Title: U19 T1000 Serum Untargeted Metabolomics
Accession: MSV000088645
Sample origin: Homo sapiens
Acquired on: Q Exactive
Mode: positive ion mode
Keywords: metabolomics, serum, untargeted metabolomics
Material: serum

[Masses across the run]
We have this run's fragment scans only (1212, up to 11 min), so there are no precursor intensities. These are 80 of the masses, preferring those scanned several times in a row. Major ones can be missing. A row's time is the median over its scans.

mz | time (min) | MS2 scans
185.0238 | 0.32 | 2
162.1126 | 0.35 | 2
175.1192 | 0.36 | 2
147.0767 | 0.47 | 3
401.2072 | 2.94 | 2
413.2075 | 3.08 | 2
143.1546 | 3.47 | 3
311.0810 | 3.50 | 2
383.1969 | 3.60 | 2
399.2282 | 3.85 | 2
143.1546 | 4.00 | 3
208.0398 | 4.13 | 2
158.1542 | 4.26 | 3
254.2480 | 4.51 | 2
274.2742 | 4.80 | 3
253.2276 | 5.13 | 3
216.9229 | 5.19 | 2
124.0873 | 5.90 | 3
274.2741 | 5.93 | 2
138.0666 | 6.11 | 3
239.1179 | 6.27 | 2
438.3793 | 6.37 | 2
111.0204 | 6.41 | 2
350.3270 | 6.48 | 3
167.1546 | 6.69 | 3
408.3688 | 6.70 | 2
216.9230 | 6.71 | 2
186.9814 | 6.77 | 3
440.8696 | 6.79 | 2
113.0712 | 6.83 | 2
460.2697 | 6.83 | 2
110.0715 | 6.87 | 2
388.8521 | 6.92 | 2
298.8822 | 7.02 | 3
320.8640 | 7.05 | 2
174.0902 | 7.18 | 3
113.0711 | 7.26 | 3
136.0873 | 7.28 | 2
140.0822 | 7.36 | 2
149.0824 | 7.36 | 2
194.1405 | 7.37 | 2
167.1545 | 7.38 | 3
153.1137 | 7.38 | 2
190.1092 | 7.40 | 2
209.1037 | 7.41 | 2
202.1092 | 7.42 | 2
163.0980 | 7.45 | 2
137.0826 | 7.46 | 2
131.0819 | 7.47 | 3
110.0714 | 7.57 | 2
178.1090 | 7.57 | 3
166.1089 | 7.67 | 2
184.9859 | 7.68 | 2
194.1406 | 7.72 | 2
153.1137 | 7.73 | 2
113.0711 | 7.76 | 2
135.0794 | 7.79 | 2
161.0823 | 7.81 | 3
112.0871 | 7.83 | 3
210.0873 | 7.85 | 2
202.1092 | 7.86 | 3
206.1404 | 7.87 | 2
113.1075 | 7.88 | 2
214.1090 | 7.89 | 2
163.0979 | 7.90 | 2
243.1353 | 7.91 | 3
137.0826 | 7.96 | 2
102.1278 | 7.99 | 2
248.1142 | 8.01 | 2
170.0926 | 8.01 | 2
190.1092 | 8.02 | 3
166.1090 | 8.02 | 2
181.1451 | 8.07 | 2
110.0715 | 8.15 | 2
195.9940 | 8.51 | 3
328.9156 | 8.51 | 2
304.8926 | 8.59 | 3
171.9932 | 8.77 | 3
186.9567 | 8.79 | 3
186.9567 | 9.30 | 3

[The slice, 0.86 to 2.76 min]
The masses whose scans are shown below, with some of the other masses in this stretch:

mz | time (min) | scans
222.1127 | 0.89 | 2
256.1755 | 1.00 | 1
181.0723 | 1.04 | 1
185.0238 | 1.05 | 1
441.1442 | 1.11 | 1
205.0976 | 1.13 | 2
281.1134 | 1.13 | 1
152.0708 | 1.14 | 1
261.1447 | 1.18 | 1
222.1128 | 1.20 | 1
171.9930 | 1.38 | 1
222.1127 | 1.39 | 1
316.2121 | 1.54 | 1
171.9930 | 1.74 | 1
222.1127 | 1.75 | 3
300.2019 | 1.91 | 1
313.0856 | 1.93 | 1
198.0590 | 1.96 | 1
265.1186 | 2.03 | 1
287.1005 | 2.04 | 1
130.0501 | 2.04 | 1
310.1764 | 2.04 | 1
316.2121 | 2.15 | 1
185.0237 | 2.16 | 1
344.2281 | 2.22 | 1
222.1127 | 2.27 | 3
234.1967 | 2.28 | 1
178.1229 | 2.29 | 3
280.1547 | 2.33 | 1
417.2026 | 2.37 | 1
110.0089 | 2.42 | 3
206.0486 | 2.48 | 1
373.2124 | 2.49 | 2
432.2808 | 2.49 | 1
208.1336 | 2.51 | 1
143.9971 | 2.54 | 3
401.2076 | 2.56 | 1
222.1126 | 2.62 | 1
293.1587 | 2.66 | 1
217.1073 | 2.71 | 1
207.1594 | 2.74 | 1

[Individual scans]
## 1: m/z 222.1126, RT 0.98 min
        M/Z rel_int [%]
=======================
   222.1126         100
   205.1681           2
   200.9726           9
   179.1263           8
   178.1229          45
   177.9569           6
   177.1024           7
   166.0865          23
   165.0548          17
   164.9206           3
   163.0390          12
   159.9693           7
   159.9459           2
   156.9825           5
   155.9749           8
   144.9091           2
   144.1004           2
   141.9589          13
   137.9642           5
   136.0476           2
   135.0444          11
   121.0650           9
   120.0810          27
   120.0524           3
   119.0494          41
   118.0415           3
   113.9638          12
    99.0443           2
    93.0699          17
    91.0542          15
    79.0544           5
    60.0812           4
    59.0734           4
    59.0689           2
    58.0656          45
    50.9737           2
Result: Ion formula C12H16NO3+; adduct and structure open.
Annotated peaks:
- 222.1126 C12H16NO3+ (precursor)
- 178.1229 C11H16NO+
- 166.0865 C9H12NO2+
- 165.0548 C9H9O3+
- 163.0390 C9H7O3+
- 135.0444 C8H7O2+
- 121.0650 C8H9O+
- 120.0810 C8H10N+
- 119.0494 C8H7O+
- 99.0443 C5H7O2+
- 93.0699 C7H9+
- 91.0542 C7H7+
- 79.0544 C6H7+
- 60.0812 C3H10N+
- 58.0656 C3H8N+

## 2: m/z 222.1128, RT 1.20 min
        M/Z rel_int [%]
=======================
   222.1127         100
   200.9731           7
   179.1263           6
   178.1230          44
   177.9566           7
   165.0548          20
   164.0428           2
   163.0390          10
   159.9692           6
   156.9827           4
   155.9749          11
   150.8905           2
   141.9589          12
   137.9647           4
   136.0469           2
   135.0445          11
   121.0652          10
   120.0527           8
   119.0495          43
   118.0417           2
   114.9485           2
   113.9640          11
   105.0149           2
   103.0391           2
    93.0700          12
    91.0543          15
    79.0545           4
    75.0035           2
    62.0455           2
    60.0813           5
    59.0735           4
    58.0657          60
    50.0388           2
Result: Ion formula C12H16NO3+; adduct and structure open.
Annotated peaks:
- 222.1127 C12H16NO3+ (precursor)
- 178.1230 C11H16NO+
- 165.0548 C9H9O3+
- 163.0390 C9H7O3+
- 135.0445 C8H7O2+
- 121.0652 C8H9O+
- 119.0495 C8H7O+
- 93.0700 C7H9+
- 91.0543 C7H7+
- 79.0545 C6H7+
- 60.0813 C3H10N+
- 58.0657 C3H8N+

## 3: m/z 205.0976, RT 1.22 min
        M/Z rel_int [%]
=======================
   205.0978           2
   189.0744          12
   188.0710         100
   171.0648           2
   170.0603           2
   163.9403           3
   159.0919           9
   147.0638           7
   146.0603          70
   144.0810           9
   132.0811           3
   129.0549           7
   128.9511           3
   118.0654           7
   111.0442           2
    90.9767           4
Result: Putatively Tryptophan (C11H12N2O2, [M+H]+): NC(Cc1c[nH]c2ccccc12)C(=O)O Alternative with the same formula: O=C(O)CNCc1c[nH]c2ccccc12.
Annotated peaks:
- 205.0978 C11H13N2O2+ (precursor)
- 188.0710 C11H10NO2+
- 170.0603 C11H8NO+
- 159.0919 C10H11N2+
- 146.0603 C9H8NO+
- 144.0810 C10H10N+
- 132.0811 C9H10N+
- 118.0654 C8H8N+

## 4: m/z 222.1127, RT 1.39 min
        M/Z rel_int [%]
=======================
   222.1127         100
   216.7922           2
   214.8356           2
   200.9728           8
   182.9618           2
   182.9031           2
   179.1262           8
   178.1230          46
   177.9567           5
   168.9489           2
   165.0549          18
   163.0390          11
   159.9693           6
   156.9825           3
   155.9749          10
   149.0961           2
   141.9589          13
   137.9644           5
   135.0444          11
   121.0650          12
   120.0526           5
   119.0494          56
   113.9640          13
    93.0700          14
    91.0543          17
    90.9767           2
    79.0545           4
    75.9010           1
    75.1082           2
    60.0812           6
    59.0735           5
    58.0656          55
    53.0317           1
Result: Ion formula C12H16NO3+; adduct and structure open.
Annotated peaks:
- 222.1127 C12H16NO3+ (precursor)
- 178.1230 C11H16NO+
- 165.0549 C9H9O3+
- 163.0390 C9H7O3+
- 135.0444 C8H7O2+
- 121.0650 C8H9O+
- 119.0494 C8H7O+
- 93.0700 C7H9+
- 91.0543 C7H7+
- 79.0545 C6H7+
- 60.0812 C3H10N+
- 58.0656 C3H8N+

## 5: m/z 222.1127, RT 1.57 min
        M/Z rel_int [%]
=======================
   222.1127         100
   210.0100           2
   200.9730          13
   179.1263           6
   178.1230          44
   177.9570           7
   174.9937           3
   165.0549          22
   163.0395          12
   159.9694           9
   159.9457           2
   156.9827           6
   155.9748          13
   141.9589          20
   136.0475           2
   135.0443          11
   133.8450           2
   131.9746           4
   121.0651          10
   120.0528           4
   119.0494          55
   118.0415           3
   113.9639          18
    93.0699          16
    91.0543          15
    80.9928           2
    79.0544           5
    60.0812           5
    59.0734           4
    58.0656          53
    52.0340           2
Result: Ion formula C12H16NO3+; adduct and structure open.
Annotated peaks:
- 222.1127 C12H16NO3+ (precursor)
- 178.1230 C11H16NO+
- 165.0549 C9H9O3+
- 163.0395 C9H7O3+
- 135.0443 C8H7O2+
- 121.0651 C8H9O+
- 119.0494 C8H7O+
- 93.0699 C7H9+
- 91.0543 C7H7+
- 79.0544 C6H7+
- 60.0812 C3H10N+
- 58.0656 C3H8N+

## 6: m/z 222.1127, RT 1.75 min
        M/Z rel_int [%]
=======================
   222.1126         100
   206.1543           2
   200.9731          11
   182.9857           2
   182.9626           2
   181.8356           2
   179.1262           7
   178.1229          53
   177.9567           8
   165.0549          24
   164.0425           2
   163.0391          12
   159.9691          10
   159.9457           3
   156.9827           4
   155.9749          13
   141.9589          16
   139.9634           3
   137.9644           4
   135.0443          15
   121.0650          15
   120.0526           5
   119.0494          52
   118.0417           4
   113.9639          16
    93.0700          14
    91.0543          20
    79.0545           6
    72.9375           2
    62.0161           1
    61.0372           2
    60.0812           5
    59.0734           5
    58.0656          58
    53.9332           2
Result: Ion formula C12H16NO3+; adduct and structure open.
Annotated peaks:
- 222.1126 C12H16NO3+ (precursor)
- 178.1229 C11H16NO+
- 165.0549 C9H9O3+
- 163.0391 C9H7O3+
- 135.0443 C8H7O2+
- 121.0650 C8H9O+
- 119.0494 C8H7O+
- 93.0700 C7H9+
- 91.0543 C7H7+
- 79.0545 C6H7+
- 60.0812 C3H10N+
- 58.0656 C3H8N+

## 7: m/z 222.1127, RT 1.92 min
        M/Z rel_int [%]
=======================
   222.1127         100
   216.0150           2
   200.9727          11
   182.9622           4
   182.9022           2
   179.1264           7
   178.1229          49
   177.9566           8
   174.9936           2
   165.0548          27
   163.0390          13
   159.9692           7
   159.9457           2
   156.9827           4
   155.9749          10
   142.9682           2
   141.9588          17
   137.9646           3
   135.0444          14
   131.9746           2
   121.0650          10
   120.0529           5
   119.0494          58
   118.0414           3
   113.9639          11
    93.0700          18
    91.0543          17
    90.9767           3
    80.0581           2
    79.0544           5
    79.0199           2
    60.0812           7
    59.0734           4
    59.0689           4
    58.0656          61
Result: Ion formula C12H16NO3+; adduct and structure open.
Annotated peaks:
- 222.1127 C12H16NO3+ (precursor)
- 178.1229 C11H16NO+
- 165.0548 C9H9O3+
- 163.0390 C9H7O3+
- 135.0444 C8H7O2+
- 121.0650 C8H9O+
- 119.0494 C8H7O+
- 93.0700 C7H9+
- 91.0543 C7H7+
- 79.0544 C6H7+
- 60.0812 C3H10N+
- 58.0656 C3H8N+

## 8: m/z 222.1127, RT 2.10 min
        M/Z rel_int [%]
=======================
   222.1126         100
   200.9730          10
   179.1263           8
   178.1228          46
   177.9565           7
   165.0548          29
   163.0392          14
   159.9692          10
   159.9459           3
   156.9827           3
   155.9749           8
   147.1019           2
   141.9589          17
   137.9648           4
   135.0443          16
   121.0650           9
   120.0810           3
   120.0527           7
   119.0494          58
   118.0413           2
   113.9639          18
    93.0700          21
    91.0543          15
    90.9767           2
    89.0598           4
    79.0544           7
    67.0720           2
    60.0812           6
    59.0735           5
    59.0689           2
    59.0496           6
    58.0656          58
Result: Ion formula C12H16NO3+; adduct and structure open.
Annotated peaks:
- 222.1126 C12H16NO3+ (precursor)
- 178.1228 C11H16NO+
- 165.0548 C9H9O3+
- 163.0392 C9H7O3+
- 135.0443 C8H7O2+
- 121.0650 C8H9O+
- 120.0810 C8H10N+
- 119.0494 C8H7O+
- 93.0700 C7H9+
- 91.0543 C7H7+
- 79.0544 C6H7+
- 60.0812 C3H10N+
- 59.0496 C3H7O+
- 58.0656 C3H8N+

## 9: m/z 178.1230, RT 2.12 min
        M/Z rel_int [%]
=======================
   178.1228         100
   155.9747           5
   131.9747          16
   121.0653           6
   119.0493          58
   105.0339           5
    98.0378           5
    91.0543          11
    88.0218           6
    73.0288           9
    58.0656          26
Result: Ion formula C11H16NO+; adduct and structure open.
Annotated peaks:
- 178.1228 C11H16NO+ (precursor)
- 121.0653 C8H9O+
- 119.0493 C8H7O+
- 105.0339 C7H5O+
- 91.0543 C7H7+
- 58.0656 C3H8N+
Possible structures for C11H16NO [M]+ (probability):
- trimethyl(phenacyl)azanium, C[N+](C)(C)CC(=O)c1ccccc1 0.26
- (2-formylphenyl)methyl-trimethylazanium, C[N+](C)(C)Cc1ccccc1C=O 0.20
- (3-formylphenyl)methyl-trimethylazanium, C[N+](C)(C)Cc1cccc(C=O)c1 0.13
- [(E)-2-(4-hydroxyphenyl)ethenyl]-trimethylazanium, C[N+](C)(C)C=Cc1ccc(O)cc1 0.12
- (4-formylphenyl)methyl-trimethylazanium, C[N+](C)(C)Cc1ccc(C=O)cc1 0.05
- not listed 0.24

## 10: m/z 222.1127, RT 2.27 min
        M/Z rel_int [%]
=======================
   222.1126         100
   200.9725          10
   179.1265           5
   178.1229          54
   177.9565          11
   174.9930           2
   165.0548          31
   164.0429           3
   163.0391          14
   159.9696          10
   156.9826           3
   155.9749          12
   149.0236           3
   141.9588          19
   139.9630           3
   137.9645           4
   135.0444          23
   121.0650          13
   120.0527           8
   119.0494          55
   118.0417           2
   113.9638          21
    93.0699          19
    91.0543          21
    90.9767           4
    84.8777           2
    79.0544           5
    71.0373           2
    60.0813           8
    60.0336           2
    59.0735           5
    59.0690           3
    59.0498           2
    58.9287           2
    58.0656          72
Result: Ion formula C12H16NO3+; adduct and structure open.
Annotated peaks:
- 222.1126 C12H16NO3+ (precursor)
- 178.1229 C11H16NO+
- 165.0548 C9H9O3+
- 163.0391 C9H7O3+
- 135.0444 C8H7O2+
- 121.0650 C8H9O+
- 119.0494 C8H7O+
- 93.0699 C7H9+
- 91.0543 C7H7+
- 79.0544 C6H7+
- 60.0813 C3H10N+
- 58.0656 C3H8N+

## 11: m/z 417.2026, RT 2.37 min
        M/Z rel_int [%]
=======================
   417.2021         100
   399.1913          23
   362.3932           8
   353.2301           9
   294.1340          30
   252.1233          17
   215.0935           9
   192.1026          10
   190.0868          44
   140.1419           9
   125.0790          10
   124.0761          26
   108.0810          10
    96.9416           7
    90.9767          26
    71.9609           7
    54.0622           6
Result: Ion formula probably C22H29N2O6+.
Annotated peaks:
- 417.2021 C22H29N2O6+ (precursor)
- 399.1913 C22H27N2O5+
- 294.1340 C15H20NO5+
- 252.1233 C13H18NO4+
- 215.0935 C13H13NO2+•
- 192.1026 C11H14NO2+
- 190.0868 C11H12NO2+
- 124.0761 C7H10NO+
- 108.0810 C7H10N+

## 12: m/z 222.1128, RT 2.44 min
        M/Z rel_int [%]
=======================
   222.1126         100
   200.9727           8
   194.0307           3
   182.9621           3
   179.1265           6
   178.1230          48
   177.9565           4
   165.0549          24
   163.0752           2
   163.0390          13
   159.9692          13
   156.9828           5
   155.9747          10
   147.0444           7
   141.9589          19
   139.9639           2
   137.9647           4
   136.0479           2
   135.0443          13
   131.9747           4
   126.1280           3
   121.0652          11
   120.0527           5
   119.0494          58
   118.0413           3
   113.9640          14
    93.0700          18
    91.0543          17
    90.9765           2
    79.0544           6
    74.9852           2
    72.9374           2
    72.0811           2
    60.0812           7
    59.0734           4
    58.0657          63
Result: Ion formula C12H16NO3+; adduct and structure open.
Annotated peaks:
- 222.1126 C12H16NO3+ (precursor)
- 178.1230 C11H16NO+
- 165.0549 C9H9O3+
- 163.0390 C9H7O3+
- 147.0444 C9H7O2+
- 135.0443 C8H7O2+
- 121.0652 C8H9O+
- 119.0494 C8H7O+
- 93.0700 C7H9+
- 91.0543 C7H7+
- 79.0544 C6H7+
- 60.0812 C3H10N+
- 58.0657 C3H8N+

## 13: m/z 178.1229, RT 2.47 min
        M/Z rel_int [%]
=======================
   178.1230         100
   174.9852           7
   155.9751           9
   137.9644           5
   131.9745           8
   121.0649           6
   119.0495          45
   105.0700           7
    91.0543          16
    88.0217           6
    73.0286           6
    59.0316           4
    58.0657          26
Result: Ion formula C11H16NO+; adduct and structure open.
Annotated peaks:
- 178.1230 C11H16NO+ (precursor)
- 121.0649 C8H9O+
- 119.0495 C8H7O+
- 105.0700 C8H9+
- 91.0543 C7H7+
- 58.0657 C3H8N+
Possible structures for C11H16NO [M]+ (probability):
- trimethyl(phenacyl)azanium, C[N+](C)(C)CC(=O)c1ccccc1 0.23
- (3-formylphenyl)methyl-trimethylazanium, C[N+](C)(C)Cc1cccc(C=O)c1 0.18
- (2-formylphenyl)methyl-trimethylazanium, C[N+](C)(C)Cc1ccccc1C=O 0.17
- (4-formylphenyl)methyl-trimethylazanium, C[N+](C)(C)Cc1ccc(C=O)cc1 0.04
- not listed 0.38

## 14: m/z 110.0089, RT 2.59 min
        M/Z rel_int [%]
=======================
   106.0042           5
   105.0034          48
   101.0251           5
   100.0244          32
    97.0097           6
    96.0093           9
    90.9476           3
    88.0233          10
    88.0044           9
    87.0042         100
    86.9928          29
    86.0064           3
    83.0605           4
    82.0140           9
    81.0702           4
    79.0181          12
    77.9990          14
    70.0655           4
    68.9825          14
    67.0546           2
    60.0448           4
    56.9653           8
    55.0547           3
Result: Likely magnesium adduct ion: MgC3H4NO2+.

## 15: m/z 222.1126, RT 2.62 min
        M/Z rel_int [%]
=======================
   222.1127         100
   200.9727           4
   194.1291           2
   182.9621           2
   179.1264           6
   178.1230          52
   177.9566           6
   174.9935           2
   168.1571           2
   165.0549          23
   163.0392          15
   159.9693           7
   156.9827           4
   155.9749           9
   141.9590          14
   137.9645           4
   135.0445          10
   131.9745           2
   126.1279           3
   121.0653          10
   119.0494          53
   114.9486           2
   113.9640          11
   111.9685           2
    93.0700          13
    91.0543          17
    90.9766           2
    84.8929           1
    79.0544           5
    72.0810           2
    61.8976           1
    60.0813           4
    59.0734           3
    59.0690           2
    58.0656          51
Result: Ion formula C12H16NO3+; adduct and structure open.
Annotated peaks:
- 222.1127 C12H16NO3+ (precursor)
- 178.1230 C11H16NO+
- 165.0549 C9H9O3+
- 163.0392 C9H7O3+
- 135.0445 C8H7O2+
- 121.0653 C8H9O+
- 119.0494 C8H7O+
- 93.0700 C7H9+
- 91.0543 C7H7+
- 79.0544 C6H7+
- 72.0810 C4H10N+
- 60.0813 C3H10N+
- 58.0656 C3H8N+

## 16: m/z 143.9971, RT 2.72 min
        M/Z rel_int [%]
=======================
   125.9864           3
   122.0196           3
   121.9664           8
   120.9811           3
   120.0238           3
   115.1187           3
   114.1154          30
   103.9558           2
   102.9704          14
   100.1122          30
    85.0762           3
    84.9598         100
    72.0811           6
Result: No confident match or formula.

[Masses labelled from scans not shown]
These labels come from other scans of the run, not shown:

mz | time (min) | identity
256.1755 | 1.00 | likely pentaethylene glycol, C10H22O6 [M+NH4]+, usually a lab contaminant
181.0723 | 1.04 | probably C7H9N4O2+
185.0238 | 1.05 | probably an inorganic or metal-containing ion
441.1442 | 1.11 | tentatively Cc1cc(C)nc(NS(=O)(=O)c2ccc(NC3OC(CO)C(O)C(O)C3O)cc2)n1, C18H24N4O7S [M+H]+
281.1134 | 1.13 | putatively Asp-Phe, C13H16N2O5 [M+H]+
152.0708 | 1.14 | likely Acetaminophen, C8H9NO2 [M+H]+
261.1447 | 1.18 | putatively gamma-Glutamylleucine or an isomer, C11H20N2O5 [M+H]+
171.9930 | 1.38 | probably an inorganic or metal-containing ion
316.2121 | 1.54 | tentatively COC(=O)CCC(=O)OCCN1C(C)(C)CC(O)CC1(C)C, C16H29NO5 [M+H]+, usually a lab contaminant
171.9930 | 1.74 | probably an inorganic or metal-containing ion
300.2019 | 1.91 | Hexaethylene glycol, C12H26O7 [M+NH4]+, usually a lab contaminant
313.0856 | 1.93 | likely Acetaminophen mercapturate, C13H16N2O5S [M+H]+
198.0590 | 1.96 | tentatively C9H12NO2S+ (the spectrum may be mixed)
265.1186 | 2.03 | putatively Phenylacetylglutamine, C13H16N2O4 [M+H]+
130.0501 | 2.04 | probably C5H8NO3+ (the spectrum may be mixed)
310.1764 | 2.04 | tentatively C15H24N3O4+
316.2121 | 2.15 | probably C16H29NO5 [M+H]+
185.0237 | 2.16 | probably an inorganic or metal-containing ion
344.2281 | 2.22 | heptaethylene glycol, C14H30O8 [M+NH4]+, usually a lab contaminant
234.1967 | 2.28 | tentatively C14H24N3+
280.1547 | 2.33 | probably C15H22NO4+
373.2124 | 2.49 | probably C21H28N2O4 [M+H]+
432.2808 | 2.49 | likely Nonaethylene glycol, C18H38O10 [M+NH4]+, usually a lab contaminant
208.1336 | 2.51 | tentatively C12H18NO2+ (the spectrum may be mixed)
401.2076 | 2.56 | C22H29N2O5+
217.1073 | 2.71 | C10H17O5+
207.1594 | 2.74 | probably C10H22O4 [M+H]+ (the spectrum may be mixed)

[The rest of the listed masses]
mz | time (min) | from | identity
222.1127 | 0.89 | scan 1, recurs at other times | C12H16NO3+ (perhaps background, or a peak's tail)
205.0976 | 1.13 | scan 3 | putatively Tryptophan or an isomer, C11H12N2O2 [M+H]+
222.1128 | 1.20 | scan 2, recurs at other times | C12H16NO3+ (perhaps background, or a peak's tail)
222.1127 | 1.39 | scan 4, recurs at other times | C12H16NO3+ (perhaps background, or a peak's tail)
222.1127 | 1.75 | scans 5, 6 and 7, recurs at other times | C12H16NO3+ (perhaps background, or a peak's tail)
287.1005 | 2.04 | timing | probably [M+Na]+ of the molecule that gives 265.1186 (putatively Phenylacetylglutamine)
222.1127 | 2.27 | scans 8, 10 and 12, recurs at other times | C12H16NO3+ (perhaps background, or a peak's tail)
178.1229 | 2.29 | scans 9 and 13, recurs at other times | C11H16NO+ (perhaps background, or a peak's tail)
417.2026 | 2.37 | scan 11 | tentatively C22H29N2O6+
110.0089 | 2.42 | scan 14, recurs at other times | probably a magnesium adduct ion (perhaps background, or a peak's tail)
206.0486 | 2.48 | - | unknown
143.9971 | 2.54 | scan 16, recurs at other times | unknown (perhaps background, or a peak's tail)
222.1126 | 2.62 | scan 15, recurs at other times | C12H16NO3+ (perhaps background, or a peak's tail)
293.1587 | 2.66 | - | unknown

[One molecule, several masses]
- At 2.03 min, 2 masses probably come from one molecule, putatively Phenylacetylglutamine (C13H16N2O4): 265.1186 [M+H]+ and 287.1005 [M+Na]+.